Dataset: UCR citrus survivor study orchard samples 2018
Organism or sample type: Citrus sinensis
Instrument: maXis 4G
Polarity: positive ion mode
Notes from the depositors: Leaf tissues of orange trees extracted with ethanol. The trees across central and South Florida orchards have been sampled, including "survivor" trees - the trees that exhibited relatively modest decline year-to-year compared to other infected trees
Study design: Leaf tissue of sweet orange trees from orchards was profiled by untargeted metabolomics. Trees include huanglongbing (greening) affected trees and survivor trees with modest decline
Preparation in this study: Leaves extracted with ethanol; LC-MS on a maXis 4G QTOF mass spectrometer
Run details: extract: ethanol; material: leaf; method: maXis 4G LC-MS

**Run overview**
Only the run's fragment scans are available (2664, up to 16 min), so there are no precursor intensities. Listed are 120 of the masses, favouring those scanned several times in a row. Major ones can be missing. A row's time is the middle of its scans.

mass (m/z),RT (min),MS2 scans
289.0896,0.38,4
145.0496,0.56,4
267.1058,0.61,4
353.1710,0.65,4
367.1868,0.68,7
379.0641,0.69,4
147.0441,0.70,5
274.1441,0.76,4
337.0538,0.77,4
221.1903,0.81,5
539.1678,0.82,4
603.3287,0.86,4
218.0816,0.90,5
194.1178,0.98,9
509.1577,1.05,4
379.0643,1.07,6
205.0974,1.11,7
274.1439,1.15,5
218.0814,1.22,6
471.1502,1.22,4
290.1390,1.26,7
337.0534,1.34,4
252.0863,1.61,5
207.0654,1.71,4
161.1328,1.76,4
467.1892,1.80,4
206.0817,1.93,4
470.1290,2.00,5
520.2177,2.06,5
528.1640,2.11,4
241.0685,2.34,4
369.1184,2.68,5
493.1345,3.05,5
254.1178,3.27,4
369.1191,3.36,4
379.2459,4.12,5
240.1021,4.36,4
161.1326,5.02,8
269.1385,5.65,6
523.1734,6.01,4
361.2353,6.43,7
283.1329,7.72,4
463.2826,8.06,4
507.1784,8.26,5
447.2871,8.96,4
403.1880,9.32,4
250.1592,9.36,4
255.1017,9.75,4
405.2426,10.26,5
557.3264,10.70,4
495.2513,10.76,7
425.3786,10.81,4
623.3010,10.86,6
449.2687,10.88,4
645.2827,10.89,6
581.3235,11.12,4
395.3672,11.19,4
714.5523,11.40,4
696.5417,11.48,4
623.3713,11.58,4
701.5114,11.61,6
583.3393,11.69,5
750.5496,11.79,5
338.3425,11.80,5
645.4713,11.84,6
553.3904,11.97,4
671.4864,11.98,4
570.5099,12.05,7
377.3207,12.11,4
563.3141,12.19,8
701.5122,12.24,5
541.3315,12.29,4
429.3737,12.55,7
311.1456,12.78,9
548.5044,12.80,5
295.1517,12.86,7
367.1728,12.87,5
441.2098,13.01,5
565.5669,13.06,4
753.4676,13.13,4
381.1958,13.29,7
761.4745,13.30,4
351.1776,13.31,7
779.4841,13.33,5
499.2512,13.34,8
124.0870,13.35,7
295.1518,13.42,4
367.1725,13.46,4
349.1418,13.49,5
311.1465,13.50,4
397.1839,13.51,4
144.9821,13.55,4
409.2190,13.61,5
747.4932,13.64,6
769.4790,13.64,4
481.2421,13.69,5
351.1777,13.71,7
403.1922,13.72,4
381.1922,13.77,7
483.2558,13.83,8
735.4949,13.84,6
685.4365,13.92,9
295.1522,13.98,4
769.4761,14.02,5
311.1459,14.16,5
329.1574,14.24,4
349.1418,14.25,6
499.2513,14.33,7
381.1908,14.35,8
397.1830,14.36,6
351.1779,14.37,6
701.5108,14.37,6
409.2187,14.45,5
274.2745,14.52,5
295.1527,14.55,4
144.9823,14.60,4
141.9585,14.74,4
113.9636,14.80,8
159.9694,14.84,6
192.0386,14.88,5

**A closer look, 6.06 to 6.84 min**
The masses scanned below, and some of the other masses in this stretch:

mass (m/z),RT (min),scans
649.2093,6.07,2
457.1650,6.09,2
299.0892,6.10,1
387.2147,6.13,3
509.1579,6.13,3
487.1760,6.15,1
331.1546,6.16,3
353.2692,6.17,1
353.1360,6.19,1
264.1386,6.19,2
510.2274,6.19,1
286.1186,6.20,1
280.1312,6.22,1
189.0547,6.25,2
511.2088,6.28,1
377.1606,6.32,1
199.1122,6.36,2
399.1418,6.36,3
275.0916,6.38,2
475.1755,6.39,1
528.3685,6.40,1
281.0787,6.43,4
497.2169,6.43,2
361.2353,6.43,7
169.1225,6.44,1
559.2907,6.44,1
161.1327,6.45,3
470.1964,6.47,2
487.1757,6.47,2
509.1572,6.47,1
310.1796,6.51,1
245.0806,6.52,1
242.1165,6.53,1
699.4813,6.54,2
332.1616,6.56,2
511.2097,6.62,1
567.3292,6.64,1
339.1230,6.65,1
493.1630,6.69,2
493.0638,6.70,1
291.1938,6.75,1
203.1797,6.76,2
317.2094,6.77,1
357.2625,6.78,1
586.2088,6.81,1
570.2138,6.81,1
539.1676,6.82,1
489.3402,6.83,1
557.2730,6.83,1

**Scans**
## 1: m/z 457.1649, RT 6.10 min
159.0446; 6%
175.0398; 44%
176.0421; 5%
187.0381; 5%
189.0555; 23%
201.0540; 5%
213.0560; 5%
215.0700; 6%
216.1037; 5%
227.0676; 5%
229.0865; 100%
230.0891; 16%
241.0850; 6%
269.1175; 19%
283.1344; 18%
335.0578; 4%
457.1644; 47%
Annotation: Ion formula C28H25O6+; adduct and structure open. Another ion of the same compound would help confirm this. Estimated probability 0.90.
Assigned peaks:
  m/z 159.0446 C10H7O2+
  m/z 175.0398 C10H7O3+
  m/z 187.0381 C11H7O3+
  m/z 189.0555 C11H9O3+
  m/z 201.0540 C12H9O3+
  m/z 215.0700 C13H11O3+
  m/z 229.0865 C14H13O3+
  m/z 241.0850 C15H13O3+
  m/z 269.1175 C17H17O3+
  m/z 457.1644 precursor

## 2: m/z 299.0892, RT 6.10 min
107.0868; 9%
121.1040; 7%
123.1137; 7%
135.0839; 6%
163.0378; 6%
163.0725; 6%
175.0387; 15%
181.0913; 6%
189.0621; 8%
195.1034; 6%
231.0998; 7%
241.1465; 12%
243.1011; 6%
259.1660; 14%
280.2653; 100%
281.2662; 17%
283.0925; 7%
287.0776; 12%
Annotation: Best ion formula, uncertain: C15H16NaO5+. A better scan would help confirm this. Much of the strong signal is not assigned to this ion.

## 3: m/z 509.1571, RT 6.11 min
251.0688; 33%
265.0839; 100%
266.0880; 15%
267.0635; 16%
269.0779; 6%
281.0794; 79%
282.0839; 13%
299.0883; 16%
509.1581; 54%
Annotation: Likely formula C29H26O7 ([M+Na]+, ion C29H26NaO7+).

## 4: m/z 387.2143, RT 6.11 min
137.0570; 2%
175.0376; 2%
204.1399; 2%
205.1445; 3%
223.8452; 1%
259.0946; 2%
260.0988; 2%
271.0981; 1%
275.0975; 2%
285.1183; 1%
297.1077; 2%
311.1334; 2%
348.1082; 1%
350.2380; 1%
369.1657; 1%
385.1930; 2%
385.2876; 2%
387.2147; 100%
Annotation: Best ion formula, uncertain: C21H32NaO5+.

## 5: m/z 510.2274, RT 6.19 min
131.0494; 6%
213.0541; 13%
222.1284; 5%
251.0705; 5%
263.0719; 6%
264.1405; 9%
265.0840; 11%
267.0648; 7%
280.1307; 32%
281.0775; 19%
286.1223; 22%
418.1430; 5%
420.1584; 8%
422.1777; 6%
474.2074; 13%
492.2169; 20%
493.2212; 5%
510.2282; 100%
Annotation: Losses from the precursor: H2O to 492.2169. Formula candidates: C24H36N3O7S+, score 0.40. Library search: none.

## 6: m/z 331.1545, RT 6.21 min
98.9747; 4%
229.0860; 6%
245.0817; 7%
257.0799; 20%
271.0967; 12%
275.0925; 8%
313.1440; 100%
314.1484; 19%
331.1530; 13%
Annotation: Likely formula C19H22O5 ([M+H]+, ion C19H23O5+). Estimated probability 0.94.
Assigned peaks:
  m/z 229.0860 C14H13O3+
  m/z 245.0817 C14H13O4+ loss of C5H10O
  m/z 257.0799 C15H13O4+ loss of C4H10O
  m/z 271.0967 C16H15O4+ loss of C3H8O
  m/z 313.1440 C19H21O4+ loss of H2O
  m/z 331.1530 precursor

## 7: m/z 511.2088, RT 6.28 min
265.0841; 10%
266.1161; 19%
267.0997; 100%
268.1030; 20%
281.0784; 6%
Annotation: Ion formula C30H32NaO6+; adduct and structure open. Estimated probability 0.94.
Assigned peaks:
  m/z 265.0841 C15H14NaO3+
  m/z 267.0997 C15H16NaO3+
  m/z 281.0784 C15H14NaO4+

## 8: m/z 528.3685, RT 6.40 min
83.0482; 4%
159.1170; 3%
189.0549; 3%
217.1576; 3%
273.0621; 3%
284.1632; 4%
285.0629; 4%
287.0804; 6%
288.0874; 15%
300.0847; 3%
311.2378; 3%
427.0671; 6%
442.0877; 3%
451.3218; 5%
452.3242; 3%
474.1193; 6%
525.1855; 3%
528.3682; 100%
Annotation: Best ion formula, uncertain: C32H50NO5+. A better scan would help confirm this.

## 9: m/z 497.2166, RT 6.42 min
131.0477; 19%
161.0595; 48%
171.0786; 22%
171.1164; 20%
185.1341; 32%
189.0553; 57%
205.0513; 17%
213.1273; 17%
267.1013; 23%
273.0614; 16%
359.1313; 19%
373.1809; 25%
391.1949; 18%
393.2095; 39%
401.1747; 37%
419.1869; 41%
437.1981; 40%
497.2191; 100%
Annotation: Best ion formula, uncertain: C28H33O8+.

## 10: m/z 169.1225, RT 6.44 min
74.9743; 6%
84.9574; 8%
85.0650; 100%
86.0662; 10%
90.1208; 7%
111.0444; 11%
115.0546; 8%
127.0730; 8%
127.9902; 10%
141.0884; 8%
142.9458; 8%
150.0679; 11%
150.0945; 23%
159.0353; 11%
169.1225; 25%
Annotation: Ion formula C10H17O2+; adduct and structure open. A better scan would help confirm this. Estimated probability 0.97.
Assigned peaks:
  m/z 85.0650 C5H9O+ loss of C5H8O
  m/z 111.0444 C6H7O2+ loss of C4H10
  m/z 169.1225 precursor

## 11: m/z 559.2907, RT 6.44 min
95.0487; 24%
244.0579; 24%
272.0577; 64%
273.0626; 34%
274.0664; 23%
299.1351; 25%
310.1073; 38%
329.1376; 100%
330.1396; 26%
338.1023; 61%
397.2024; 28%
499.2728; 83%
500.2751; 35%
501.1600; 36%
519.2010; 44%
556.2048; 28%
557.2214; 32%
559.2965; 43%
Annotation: Best ion formula, uncertain: C29H44NaO9+. A better scan would help confirm this.

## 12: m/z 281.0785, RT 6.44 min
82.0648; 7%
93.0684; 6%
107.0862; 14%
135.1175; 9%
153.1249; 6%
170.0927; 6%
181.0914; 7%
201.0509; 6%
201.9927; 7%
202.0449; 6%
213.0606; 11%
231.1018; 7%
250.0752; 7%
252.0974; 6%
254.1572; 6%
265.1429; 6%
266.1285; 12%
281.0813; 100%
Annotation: Fragments with one fitting formula: 82.0648 C5H8N+. Formula: undetermined. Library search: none.

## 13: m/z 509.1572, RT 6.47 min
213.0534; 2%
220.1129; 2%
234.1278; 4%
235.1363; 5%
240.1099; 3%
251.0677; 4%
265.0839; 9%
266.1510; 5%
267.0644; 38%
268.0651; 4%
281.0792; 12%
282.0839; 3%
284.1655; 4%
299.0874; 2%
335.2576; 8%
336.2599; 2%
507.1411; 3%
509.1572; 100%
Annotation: Best ion formula, uncertain: C29H26NaO7+. A better scan would help confirm this. Estimated probability 0.73.
Assigned peaks:
  m/z 251.0677 C14H12NaO3+
  m/z 265.0839 C15H14NaO3+
  m/z 267.0644 C16H11O4+
  m/z 281.0792 C15H14NaO4+
  m/z 509.1572 precursor

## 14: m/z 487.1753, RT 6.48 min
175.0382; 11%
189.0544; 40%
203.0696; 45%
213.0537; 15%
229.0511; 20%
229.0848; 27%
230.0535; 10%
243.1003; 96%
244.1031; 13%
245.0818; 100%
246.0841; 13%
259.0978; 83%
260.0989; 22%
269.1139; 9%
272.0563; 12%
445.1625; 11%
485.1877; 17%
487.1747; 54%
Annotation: Likely formula C29H26O7 ([M+H]+, ion C29H27O7+).

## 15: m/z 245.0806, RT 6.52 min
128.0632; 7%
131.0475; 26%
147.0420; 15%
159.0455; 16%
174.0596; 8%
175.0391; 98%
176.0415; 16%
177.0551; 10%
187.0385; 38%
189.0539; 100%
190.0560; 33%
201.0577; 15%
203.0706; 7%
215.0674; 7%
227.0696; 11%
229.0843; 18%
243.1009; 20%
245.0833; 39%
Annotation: Ion formula C14H13O4+; adduct and structure open. Estimated probability 0.98. Likely class: Coumarins and derivatives. A better scan would help confirm this.
Assigned peaks:
  m/z 175.0391 C10H7O3+ loss of C4H6O
  m/z 177.0551 C10H9O3+ loss of C4H4O
  m/z 187.0385 C11H7O3+ loss of C3H6O
  m/z 189.0539 C11H9O3+ loss of C3H4O
  m/z 203.0706 C12H11O3+ loss of C2H2O
  m/z 227.0696 C14H11O3+ loss of H2O
  m/z 245.0833 precursor

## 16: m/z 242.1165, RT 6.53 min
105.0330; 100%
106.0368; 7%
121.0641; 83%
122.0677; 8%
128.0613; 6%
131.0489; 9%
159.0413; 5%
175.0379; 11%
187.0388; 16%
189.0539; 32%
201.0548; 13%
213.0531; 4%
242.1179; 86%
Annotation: Ion formula C15H16NO2+; adduct and structure open. Estimated probability 1.00.
Assigned peaks:
  m/z 105.0330 C7H5O+
  m/z 121.0641 C8H9O+
  m/z 131.0489 C9H7O+
  m/z 242.1179 precursor

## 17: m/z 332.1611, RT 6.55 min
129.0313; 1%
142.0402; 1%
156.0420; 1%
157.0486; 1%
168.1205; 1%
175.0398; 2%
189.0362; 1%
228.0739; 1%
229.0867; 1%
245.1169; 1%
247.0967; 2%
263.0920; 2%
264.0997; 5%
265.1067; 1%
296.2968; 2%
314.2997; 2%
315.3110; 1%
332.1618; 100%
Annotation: Best ion formula, uncertain: C20H23NNaO2+. Another ion of the same compound would help confirm this. Estimated probability 0.71.
Assigned peaks:
  m/z 129.0313 C7H6NaO+
  m/z 156.0420 C8H7NNaO+
  m/z 175.0398 C11H6NNa+•
  m/z 229.0867 C15H12NNa+•
  m/z 245.1169 C16H16NNa+•
  m/z 247.0967 C15H14NNaO+•
  m/z 263.0920 C15H14NNaO2+•
  m/z 264.0997 C15H15NNaO2+ loss of C5H8
  m/z 265.1067 C15H16NNaO2+•
  m/z 332.1618 precursor

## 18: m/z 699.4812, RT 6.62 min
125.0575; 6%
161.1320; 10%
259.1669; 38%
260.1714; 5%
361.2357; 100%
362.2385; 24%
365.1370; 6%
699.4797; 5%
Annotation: Best ion formula, uncertain: C40H68NaO8+. Estimated probability 0.85.
Assigned peaks:
  m/z 125.0575 C5H10NaO2+
  m/z 161.1320 C12H17+
  m/z 259.1669 C15H24NaO2+
  m/z 361.2357 C20H34NaO4+
  m/z 699.4797 precursor

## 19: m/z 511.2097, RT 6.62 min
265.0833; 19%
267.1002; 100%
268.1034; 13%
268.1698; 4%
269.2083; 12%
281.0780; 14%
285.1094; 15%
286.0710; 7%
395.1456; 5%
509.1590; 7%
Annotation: Ion formula C30H32NaO6+; adduct and structure open.

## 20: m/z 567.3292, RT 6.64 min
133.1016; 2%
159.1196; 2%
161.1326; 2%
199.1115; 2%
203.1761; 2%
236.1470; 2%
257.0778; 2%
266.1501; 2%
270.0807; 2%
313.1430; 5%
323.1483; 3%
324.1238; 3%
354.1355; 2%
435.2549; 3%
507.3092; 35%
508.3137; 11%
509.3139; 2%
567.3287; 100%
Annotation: Ion formula C32H48NaO7+; adduct and structure open. Estimated probability 0.98.
Assigned peaks:
  m/z 133.1016 C10H13+
  m/z 161.1326 C12H17+
  m/z 199.1115 C14H15O+
  m/z 257.0778 C13H14NaO4+
  m/z 313.1430 C19H21O4+
  m/z 323.1483 C17H23O6+
  m/z 567.3287 precursor

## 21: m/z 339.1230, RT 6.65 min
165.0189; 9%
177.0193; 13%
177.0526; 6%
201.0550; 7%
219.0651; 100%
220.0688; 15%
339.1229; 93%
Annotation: Likely formula C20H18O5 ([M+H]+, ion C20H19O5+). A better scan would help confirm this. Estimated probability 0.77.
Assigned peaks:
  m/z 165.0189 C8H5O4+
  m/z 201.0550 C12H9O3+
  m/z 219.0651 C12H11O4+
  m/z 339.1229 precursor
Chance of each structure for C20H18O5 [M+H]+:
  CC1(C)Oc2cc3c(cc2C=C1O)C(=O)CC(c1ccc(O)cc1)O3 (4%)
  CC1(C)C=Cc2c(cc(O)c3c2OC(c2ccc(O)cc2)CC3=O)O1 (3%)
  CC1(C)C=Cc2c(O)cc(O)c(C(=O)C=Cc3ccc(O)cc3)c2O1 (3%)
  something else (90%)

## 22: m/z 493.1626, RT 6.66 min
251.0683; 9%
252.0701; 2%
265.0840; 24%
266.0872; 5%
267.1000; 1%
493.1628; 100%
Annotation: Likely formula C29H26O6 ([M+Na]+, ion C29H26NaO6+). Estimated probability 0.82. Likely class: Coumarins and derivatives.
Assigned peaks:
  m/z 251.0683 C14H12NaO3+
  m/z 265.0840 C15H14NaO3+
  m/z 267.1000 C15H16NaO3+
  m/z 493.1628 precursor

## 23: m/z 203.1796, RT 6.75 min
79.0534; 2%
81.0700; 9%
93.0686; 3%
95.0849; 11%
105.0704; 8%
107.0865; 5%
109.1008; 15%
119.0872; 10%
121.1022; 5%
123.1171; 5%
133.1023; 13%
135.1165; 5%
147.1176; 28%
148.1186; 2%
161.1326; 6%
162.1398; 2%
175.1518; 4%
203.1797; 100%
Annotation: Likely formula C15H24O ([M+H-H2O]+, ion C15H23+). A better scan would help confirm this. Estimated probability 0.78.
Assigned peaks:
  m/z 79.0534 C6H7+
  m/z 81.0700 C6H9+
  m/z 95.0849 C7H11+
  m/z 105.0704 C8H9+ loss of C7H14
  m/z 109.1008 C8H13+ loss of C7H10
  m/z 123.1171 C9H15+ loss of C6H8
  m/z 135.1165 C10H15+ loss of C5H8
  m/z 147.1176 C11H15+ loss of C4H8
  m/z 161.1326 C12H17+ loss of C3H6
  m/z 203.1797 precursor
Chance of each structure for C15H24O [M+H-H2O]+:
  CC1=C2C=C(C(C)C)CCC2(C)C(O)CC1 (15%)
  CC(C)C1=CC2=C(CCC2(C)O)C(C)CC1 (10%)
  something else (75%)

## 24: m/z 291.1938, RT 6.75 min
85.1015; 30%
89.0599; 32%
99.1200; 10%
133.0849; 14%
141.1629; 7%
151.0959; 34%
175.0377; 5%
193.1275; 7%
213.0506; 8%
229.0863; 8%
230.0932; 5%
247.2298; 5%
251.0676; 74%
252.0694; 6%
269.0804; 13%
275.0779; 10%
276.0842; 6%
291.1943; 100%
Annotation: Fragments with one fitting formula: 89.0599 C4H9O2+, 85.1015 C6H13+. Formula: undetermined. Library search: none.

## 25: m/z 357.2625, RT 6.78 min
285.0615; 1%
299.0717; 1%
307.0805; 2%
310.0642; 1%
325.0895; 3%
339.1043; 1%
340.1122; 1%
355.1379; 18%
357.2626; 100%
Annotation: Best ion formula, uncertain: C18H38NaO5+. Another ion of the same compound would help confirm this.

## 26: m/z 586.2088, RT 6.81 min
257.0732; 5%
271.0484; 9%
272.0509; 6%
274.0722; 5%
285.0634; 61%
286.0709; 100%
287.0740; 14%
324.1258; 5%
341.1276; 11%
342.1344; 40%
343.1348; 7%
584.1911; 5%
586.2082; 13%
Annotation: Likely formula C33H31NO9 ([M+H]+, ion C33H32NO9+). Estimated probability 0.94. Likely class: Quinolines and derivatives.
Assigned peaks:
  m/z 285.0634 C15H11NO5+•
  m/z 286.0709 C15H12NO5+
  m/z 342.1344 C19H20NO5+
  m/z 586.2082 precursor

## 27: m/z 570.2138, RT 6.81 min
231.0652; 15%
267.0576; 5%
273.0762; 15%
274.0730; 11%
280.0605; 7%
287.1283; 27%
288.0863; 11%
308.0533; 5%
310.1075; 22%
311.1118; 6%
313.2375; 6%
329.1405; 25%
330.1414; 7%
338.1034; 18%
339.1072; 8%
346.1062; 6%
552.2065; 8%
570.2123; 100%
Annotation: Best ion formula, uncertain: C31H34F2NO5S+. A better scan would help confirm this. Estimated probability 0.59.
Assigned peaks:
  m/z 338.1034 C19H16NO5+
  m/z 570.2123 precursor
Chance of each structure for C31H33F2NO5S [M+H]+:
  CCOC(=O)Cc1ccc(C)cc1OCc1cc(-c2ccnc(CCS(=O)C(C)(C)C)c2F)c2occc2c1F (21%)
  something else (79%)

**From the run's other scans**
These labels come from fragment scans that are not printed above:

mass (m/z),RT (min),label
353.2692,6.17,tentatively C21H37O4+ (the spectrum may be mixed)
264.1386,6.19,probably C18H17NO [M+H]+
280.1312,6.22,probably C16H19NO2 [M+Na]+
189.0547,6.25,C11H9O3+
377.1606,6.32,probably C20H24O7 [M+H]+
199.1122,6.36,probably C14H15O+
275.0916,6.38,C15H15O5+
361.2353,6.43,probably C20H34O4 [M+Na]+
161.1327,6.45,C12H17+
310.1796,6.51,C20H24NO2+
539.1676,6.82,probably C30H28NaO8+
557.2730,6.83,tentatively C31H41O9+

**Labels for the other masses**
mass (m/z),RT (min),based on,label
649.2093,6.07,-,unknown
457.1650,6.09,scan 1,probably C28H25O6+
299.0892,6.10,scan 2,tentatively C15H16NaO5+ (the spectrum may be mixed)
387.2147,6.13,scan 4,tentatively C21H32NaO5+
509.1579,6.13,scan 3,probably C29H26O7 [M+Na]+
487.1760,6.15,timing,probably [M+H]+ of the molecule that gives 509.1579 (C29H26O7)
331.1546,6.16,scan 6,probably C19H22O5 [M+H]+
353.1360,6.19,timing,probably [M+Na]+ of the molecule that gives 331.1546 (C19H22O5)
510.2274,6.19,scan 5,unknown
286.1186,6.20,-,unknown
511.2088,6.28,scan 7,C30H32NaO6+
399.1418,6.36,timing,probably [M+Na]+ of the molecule that gives 377.1606 (C20H24O7)
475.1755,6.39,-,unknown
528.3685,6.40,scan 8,tentatively C32H50NO5+
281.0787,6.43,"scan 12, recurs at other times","unknown (perhaps background, or a peak's tail)"
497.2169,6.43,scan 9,tentatively C28H33O8+
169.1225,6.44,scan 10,probably C10H17O2+
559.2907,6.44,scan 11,tentatively C29H44NaO9+
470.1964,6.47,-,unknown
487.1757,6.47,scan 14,probably C29H26O7 [M+H]+
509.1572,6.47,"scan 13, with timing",probably [M+Na]+ of the molecule that gives 487.1757 (C29H26O7)
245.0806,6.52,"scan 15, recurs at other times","probably C14H13O4+ (perhaps background, or a peak's tail)"
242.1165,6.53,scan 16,C15H16NO2+
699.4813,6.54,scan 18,tentatively C40H68NaO8+
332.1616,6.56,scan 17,tentatively C20H23NNaO2+
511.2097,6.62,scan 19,probably C30H32NaO6+
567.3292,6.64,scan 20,C32H48NaO7+
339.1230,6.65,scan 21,probably C20H18O5 [M+H]+
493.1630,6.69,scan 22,probably C29H26O6 [M+Na]+
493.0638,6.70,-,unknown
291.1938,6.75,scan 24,unknown
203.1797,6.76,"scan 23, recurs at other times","probably C15H24O [M+H-H2O]+ (perhaps background, or a peak's tail)"
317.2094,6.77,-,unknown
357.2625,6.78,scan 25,tentatively C18H38NaO5+
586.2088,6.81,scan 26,probably C33H31NO9 [M+H]+
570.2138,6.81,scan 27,tentatively C31H34F2NO5S+
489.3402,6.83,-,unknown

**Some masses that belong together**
- At 6.13 min, 2 masses probably come from one molecule, C29H26O7: 509.1579 [M+Na]+ and 487.1760 [M+H]+.
- At 6.16 min, 2 masses probably come from one molecule, C19H22O5: 331.1546 [M+H]+ and 353.1360 [M+Na]+.
- At 6.32 min, 2 masses probably come from one molecule, C20H24O7: 377.1606 [M+H]+ and 399.1418 [M+Na]+.
- At 6.47 min, 2 masses probably come from one molecule, C29H26O7: 487.1757 [M+H]+ and 509.1572 [M+Na]+.